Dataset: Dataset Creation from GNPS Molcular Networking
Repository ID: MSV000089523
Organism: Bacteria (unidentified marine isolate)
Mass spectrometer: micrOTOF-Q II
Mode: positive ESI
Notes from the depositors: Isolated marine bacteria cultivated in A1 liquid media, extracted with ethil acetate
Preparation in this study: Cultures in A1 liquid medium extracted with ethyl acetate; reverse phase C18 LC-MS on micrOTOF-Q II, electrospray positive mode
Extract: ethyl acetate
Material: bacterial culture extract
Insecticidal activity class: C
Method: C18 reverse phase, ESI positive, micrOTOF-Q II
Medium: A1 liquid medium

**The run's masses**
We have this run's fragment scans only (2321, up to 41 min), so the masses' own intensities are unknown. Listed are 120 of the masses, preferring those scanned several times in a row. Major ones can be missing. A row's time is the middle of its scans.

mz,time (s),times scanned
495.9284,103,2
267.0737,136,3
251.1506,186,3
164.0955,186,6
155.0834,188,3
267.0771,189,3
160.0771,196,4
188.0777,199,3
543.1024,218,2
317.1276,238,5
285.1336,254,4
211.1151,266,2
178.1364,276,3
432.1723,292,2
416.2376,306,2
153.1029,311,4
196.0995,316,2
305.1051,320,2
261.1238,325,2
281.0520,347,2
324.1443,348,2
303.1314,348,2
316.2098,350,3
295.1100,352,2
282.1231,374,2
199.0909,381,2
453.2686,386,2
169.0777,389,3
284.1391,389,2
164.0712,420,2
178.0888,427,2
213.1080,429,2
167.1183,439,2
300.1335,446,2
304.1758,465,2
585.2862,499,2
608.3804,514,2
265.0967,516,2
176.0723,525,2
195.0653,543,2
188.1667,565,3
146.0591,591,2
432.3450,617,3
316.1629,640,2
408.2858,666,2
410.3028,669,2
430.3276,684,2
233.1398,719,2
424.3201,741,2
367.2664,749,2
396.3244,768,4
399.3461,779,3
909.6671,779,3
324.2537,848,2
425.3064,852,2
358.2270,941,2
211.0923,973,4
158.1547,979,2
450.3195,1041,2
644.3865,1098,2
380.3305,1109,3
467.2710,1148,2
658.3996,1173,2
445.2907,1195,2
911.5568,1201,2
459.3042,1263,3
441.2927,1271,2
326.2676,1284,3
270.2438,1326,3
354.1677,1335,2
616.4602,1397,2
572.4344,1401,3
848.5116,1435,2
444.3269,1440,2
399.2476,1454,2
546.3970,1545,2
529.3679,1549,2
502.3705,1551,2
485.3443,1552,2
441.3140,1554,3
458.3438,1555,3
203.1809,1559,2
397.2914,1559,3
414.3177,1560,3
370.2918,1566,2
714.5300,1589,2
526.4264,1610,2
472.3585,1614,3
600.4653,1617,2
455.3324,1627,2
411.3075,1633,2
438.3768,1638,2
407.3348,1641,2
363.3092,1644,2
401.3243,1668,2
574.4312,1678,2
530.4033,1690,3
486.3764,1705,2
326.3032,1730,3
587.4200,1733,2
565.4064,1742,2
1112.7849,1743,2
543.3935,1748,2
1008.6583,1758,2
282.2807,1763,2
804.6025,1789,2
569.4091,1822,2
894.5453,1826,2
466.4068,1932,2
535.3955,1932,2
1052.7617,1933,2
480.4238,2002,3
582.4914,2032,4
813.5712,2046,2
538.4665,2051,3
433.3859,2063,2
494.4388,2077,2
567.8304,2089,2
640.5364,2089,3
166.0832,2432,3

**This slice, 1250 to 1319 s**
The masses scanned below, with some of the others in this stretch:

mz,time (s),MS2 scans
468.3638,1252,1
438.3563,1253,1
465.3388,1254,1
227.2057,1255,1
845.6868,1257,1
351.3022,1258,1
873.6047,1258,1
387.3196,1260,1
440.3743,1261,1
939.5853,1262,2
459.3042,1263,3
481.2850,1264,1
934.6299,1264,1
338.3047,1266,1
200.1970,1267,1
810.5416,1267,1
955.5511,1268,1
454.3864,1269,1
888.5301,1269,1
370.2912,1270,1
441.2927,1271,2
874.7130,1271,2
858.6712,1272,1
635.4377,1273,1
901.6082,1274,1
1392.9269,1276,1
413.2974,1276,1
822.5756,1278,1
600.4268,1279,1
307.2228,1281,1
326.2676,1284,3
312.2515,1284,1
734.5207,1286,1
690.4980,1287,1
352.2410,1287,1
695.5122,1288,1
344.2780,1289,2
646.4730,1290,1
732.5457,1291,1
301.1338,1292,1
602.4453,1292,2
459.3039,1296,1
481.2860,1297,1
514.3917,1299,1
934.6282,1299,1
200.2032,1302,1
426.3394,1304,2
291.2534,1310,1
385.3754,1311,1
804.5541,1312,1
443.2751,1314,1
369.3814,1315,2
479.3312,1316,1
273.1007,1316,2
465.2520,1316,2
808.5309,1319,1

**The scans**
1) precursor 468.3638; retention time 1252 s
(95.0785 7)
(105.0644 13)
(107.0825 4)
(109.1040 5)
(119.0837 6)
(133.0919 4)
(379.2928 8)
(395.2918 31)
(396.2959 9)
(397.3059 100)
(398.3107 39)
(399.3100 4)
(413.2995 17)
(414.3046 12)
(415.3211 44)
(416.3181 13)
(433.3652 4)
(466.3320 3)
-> Tentatively trihydroxycholestanoic acid, CC(CCCC(C)C1CCC2C3C(O)CC4CC(O)CCC4(C)C3CC(O)C12C)C(=O)O or a related isomer (C27H46O5, [M+NH4]+). Class: Steroids and steroid derivatives.
Peak formulas, by exact mass:
- 119.0837 = C9H11+
- 397.3059 = C27H41O2+
- 399.3100 = C23H43O5+ (C4H7N lost)
- 415.3211 = C27H43O3+ (2 H2O + NH3 lost)
- 416.3181 = C26H42NO3+

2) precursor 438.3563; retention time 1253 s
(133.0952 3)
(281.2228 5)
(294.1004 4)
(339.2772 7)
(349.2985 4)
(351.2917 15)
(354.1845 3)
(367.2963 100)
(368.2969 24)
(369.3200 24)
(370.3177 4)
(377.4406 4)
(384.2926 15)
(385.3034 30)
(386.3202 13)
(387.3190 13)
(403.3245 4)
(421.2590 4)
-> Ion formula probably C26H48NO4+. Class: Steroids and steroid derivatives. A better scan would help confirm this.
Peak formulas, by exact mass:
- 367.2963 = C26H39O+
- 386.3202 = C22H44NO4+ (C4H4 lost)

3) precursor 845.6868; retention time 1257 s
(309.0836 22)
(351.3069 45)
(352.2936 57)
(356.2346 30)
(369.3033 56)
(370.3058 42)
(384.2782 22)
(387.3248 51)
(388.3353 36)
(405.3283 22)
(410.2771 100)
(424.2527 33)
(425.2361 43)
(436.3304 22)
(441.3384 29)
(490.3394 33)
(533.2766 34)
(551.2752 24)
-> Ion formula probably C52H93O8+. This ion alone may not settle the call.

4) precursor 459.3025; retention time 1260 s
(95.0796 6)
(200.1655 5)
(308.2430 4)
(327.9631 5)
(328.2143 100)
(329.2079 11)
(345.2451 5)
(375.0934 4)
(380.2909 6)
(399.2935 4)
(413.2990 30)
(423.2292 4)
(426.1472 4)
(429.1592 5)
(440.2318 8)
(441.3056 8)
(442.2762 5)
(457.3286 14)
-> Ranked ion formulas (unconfirmed): C23H43N2O7+ 0.10. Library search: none.

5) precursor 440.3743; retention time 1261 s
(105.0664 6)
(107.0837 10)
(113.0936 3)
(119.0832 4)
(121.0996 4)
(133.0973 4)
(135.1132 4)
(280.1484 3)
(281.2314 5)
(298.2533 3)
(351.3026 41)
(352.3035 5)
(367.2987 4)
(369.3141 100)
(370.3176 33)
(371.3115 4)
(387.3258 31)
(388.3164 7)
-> Ion formula probably C26H50NO4+. Class: Steroids and steroid derivatives.
Ranked candidates for C26H46O4 [M+NH4]+:
- CC(CCC(C)(C)O)C1CCC2C3C(O)CC4CC(O)CCC4(C)C3CC(O)C12C 0.24
- CCC(O)CCC(C)C1CCC2C3C(O)CC4CC(O)CCC4(C)C3CC(O)C12C 0.14
- not listed 0.62
Peak formulas, by exact mass:
- 107.0837 = C8H11+
- 119.0832 = C9H11+
- 121.0996 = C9H13+
- 351.3026 = C26H39+
- 369.3141 = C26H41O+
- 387.3258 = C26H43O2+ (2 H2O + NH3 lost)
- 388.3164 = C25H42NO2+

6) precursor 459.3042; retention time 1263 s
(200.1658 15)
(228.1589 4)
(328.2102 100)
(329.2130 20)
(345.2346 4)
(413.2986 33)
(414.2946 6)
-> Precursor loses CH2O2 to 413.2986. Ranked ion formulas (unconfirmed): C23H43N2O7+ 0.38. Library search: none.

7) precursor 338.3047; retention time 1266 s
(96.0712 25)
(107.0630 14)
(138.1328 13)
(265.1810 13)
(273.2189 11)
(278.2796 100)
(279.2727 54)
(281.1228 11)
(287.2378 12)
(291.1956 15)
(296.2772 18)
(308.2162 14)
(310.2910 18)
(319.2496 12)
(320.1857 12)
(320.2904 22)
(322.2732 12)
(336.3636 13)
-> Precursor loses H2O to 320.2904, C2H4O2 to 278.2796. No confident formula. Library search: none.

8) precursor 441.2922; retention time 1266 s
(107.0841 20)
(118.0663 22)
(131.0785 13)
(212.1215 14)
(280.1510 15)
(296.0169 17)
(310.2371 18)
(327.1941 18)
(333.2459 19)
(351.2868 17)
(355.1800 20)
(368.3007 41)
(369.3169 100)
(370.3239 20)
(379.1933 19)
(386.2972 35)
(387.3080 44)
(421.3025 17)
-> No confident formula. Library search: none.

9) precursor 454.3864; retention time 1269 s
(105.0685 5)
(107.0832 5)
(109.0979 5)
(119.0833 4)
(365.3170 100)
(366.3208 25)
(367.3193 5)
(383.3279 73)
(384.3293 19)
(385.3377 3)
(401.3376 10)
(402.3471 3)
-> Ion formula probably C27H52NO4+. Class: Steroids and steroid derivatives.
Ranked candidates for C27H48O4 [M+NH4]+:
- Cholestane-3,7,12,25-tetrol, CC(CCCC(C)(C)O)C1CCC2C3C(O)CC4CC(O)CCC4(C)C3CC(O)C12C 0.08
- 5beta-Cholestane-3alpha,7alpha,12alpha,23-tetrol, CC(C)CC(O)CC(C)C1CCC2C3C(O)CC4CC(O)CCC4(C)C3CC(O)C12C 0.05
- 5beta-cholestane-3alpha,7alpha,12alpha,24-tetrol, CC(C)C(O)CCC(C)C1CCC2C3C(O)CC4CC(O)CCC4(C)C3CC(O)C12C 0.04
- 5beta-cholestane-3alpha,7alpha,12alpha,26-tetrol, CC(CO)CCCC(C)C1CCC2C3C(O)CC4CC(O)CCC4(C)C3CC(O)C12C 0.03
- not listed 0.80
Peak formulas, by exact mass:
- 105.0685 = C8H9+
- 107.0832 = C8H11+
- 365.3170 = C27H41+
- 383.3279 = C27H43O+
- 401.3376 = C27H45O2+ (2 H2O + NH3 lost)

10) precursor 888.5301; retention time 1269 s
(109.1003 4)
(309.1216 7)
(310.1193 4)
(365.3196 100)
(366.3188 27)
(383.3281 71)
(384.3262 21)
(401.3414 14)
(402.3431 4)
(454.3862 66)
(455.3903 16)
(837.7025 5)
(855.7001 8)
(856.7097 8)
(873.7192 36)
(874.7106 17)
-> Ion formula probably C45H78NO16+.
Peak formulas, by exact mass:
- 109.1003 = C8H13+
- 310.1193 = C22H16NO+
- 365.3196 = C27H41+
- 383.3281 = C27H43O+
- 384.3262 = C26H42NO+
- 401.3414 = C27H45O2+
- 454.3862 = C27H52NO4+

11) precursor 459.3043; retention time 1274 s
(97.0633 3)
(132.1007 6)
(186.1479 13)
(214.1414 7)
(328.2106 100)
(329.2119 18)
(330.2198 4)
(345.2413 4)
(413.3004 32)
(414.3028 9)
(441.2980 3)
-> Precursor loses CH2O2 to 413.3004. Ranked ion formulas (unconfirmed): C23H43N2O7+ 0.26. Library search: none.

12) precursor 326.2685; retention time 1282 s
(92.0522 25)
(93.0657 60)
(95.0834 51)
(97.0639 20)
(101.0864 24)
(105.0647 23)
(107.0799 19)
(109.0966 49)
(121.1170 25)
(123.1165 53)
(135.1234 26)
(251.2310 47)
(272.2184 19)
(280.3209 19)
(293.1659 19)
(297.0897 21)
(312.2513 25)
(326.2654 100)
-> Ion formula probably C19H36NO3+. This ion alone may not settle the call. Some main peaks are unassigned, so the spectrum may be mixed.

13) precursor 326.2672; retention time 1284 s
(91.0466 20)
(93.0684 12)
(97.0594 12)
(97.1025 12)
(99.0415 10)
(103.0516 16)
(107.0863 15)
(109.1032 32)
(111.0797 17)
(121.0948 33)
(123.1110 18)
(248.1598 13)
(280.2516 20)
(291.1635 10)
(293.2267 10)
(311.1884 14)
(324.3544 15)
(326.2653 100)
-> Ion formula probably C19H36NO3+. This ion alone may not settle the call. Some main peaks are unassigned, so the spectrum may be mixed.

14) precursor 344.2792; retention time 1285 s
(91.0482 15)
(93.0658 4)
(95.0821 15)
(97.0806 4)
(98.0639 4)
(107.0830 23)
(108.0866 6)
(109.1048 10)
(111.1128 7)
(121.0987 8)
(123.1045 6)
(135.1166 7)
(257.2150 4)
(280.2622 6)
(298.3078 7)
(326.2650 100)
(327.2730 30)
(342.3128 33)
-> Composition C19H38NO4+; not identified further.
Peak formulas, by exact mass:
- 121.0987 = C9H13+
- 135.1166 = C10H15+
- 280.2622 = C18H34NO+ (CH2O2 + H2O lost)
- 326.2650 = C19H36NO3+ (H2O lost)

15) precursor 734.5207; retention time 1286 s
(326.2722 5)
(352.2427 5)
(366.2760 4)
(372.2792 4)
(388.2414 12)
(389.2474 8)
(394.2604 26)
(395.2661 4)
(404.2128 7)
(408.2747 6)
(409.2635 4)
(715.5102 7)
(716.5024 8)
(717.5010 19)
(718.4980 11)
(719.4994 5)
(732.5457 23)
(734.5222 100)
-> Precursor loses H2O to 716.5024. No confident formula. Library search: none.

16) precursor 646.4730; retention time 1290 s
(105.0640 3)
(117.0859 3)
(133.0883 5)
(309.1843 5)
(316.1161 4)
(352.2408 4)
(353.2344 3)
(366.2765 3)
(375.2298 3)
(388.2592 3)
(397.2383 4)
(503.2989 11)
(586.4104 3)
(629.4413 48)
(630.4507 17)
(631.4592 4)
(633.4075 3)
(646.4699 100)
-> Precursor loses NH3 to 629.4413. Small ions: 105.0640 C3H9N2O2+. No confident formula. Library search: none.

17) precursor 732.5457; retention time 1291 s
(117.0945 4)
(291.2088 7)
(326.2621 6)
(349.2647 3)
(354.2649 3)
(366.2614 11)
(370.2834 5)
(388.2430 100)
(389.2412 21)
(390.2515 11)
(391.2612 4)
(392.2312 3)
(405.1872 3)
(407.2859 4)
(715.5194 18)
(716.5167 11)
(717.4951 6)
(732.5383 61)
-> Precursor loses NH3 to 715.5194. Ranked ion formulas (unconfirmed): C40H79NO8P+ 0.13. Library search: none.

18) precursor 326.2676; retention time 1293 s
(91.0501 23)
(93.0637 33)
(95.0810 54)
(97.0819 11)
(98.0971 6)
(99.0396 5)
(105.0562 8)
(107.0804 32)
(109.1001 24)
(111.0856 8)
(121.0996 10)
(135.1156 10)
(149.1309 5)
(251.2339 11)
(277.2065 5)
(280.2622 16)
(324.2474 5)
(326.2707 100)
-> Precursor loses CH2O2 to 280.2622, C2H5NO2 to 251.2339. Small ions: 98.0971 C6H12N+. No confident formula. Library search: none.

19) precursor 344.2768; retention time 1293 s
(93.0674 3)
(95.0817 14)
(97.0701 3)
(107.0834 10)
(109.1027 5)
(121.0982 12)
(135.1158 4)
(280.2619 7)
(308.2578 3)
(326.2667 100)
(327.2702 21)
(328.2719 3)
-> Ion formula probably C19H38NO4+. A better scan would help confirm this.
Peak formulas, by exact mass:
- 107.0834 = C8H11+
- 135.1158 = C10H15+
- 280.2619 = C18H34NO+ (CH2O2 + H2O lost)
- 326.2667 = C19H36NO3+ (H2O lost)

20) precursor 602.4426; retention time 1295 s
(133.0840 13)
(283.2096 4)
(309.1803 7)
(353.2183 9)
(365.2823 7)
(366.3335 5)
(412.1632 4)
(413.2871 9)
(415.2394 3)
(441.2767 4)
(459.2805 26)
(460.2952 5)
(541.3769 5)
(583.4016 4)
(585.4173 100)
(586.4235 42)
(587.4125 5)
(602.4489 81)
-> Precursor loses NH3 to 585.4173. No confident formula. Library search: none.

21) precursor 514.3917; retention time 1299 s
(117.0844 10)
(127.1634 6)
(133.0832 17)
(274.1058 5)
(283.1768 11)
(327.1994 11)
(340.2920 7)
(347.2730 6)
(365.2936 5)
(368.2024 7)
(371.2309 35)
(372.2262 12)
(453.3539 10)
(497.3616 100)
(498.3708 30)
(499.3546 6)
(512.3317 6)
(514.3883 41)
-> Precursor loses NH3 to 497.3616. No confident formula. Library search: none.

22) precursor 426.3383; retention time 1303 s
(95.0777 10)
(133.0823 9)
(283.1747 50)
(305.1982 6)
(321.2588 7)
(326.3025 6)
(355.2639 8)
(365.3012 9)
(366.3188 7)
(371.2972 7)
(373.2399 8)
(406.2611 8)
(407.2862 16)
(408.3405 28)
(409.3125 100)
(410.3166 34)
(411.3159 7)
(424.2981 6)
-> Ion formula probably C28H44NO2+.
Peak formulas, by exact mass:
- 321.2588 = C24H33+
- 326.3025 = C20H40NO2+
- 355.2639 = C24H35O2+ (C4H9N lost)
- 409.3125 = C28H41O2+ (NH3 lost)

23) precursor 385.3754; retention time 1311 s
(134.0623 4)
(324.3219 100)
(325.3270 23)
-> Ion formula probably C23H49N2O2+. A better scan would help confirm this.
Ranked candidates for C23H48N2O2 [M+H]+:
- N,N-dimethyl-3-(octadecanoylamino)propan-1-amine oxide, CCCCCCCCCCCCCCCCCC(=O)NCCC[N+](C)(C)[O-] 0.42
- CC(C)CCCCCCCCCCCCCCC(=O)NCCC[N+](C)(C)[O-] 0.04
- not listed 0.54
Peak formulas, by exact mass:
- 324.3219 = C21H42NO+ (C2H7NO lost)

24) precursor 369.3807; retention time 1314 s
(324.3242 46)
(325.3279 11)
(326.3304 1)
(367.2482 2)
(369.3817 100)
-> [M+H]+ of C23H48N2O; probably Stearamidopropyl dimethylamine, CCCCCCCCCCCCCCCCCC(=O)NCCCN(C)C or a near isomer. Class: Fatty Acyls.
Peak formulas, by exact mass:
- 324.3242 = C21H42NO+ (C2H7N lost)
- 369.3817 = precursor

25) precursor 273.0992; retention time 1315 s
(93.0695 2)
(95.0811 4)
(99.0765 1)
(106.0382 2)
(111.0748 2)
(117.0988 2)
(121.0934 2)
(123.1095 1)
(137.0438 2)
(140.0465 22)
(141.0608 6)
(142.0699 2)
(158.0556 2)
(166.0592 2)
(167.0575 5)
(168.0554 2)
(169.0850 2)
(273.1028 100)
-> Ion formula probably C18H13N2O+. A better scan would help confirm this.

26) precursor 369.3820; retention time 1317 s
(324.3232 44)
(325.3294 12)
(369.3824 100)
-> [M+H]+ of C23H48N2O; probably Stearamidopropyl dimethylamine, CCCCCCCCCCCCCCCCCC(=O)NCCCN(C)C or a near isomer. Class: Fatty Acyls.
Peak formulas, by exact mass:
- 324.3232 = C21H42NO+ (C2H7N lost)
- 369.3824 = precursor

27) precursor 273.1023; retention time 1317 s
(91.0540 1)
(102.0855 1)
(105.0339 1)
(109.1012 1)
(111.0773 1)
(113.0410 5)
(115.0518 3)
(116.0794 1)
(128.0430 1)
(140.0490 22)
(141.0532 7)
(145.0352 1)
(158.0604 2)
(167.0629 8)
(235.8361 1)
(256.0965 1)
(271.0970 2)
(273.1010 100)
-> Ion C18H13N2O+, likely [M+H]+ of C18H12N2O; structure open. A better scan would help confirm this.
Ranked candidates for C18H12N2O [M+H]+:
- phenyl(9H-pyrido[3,4-b]indol-1-yl)methanone, O=C(c1ccccc1)c1nccc2c1[nH]c1ccccc12 0.10
- not listed 0.90
Peak formulas, by exact mass:
- 105.0339 = C7H5O+
- 115.0518 = C9H7+
- 140.0490 = C10H6N+
- 158.0604 = C10H8NO+

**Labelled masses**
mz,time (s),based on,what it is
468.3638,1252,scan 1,"tentatively trihydroxycholestanoic acid or an isomer, C27H46O5 [M+NH4]+"
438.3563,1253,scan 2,tentatively C26H48NO4+
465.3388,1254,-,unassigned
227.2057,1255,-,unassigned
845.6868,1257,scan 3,tentatively C52H93O8+
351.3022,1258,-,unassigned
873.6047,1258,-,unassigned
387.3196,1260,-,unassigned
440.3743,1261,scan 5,tentatively C26H50NO4+
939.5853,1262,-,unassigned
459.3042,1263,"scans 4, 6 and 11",unassigned
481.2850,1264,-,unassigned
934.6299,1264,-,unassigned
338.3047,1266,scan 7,unassigned
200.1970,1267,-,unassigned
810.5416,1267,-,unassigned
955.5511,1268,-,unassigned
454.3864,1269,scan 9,tentatively C27H52NO4+
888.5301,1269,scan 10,tentatively C45H78NO16+
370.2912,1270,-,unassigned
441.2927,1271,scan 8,unassigned
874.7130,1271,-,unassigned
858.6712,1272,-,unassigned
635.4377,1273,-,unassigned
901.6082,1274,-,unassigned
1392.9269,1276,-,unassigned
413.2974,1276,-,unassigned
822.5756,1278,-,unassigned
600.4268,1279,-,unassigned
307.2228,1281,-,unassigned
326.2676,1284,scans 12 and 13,tentatively C19H36NO3+ (the spectrum may be mixed)
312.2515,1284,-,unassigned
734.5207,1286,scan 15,unassigned
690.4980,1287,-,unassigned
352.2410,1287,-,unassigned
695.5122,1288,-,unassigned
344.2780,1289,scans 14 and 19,C19H38NO4+
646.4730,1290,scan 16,unassigned
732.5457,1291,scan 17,unassigned
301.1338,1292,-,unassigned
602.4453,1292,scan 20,unassigned
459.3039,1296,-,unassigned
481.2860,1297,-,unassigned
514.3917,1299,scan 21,unassigned
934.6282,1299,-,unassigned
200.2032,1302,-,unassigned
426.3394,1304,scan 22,tentatively C28H44NO2+
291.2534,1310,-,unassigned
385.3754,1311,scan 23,tentatively C23H49N2O2+
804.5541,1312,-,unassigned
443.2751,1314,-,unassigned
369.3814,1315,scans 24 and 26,"likely Stearamidopropyl dimethylamine or an isomer, C23H48N2O [M+H]+, usually a lab contaminant"
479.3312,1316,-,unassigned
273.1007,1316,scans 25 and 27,probably C18H12N2O [M+H]+
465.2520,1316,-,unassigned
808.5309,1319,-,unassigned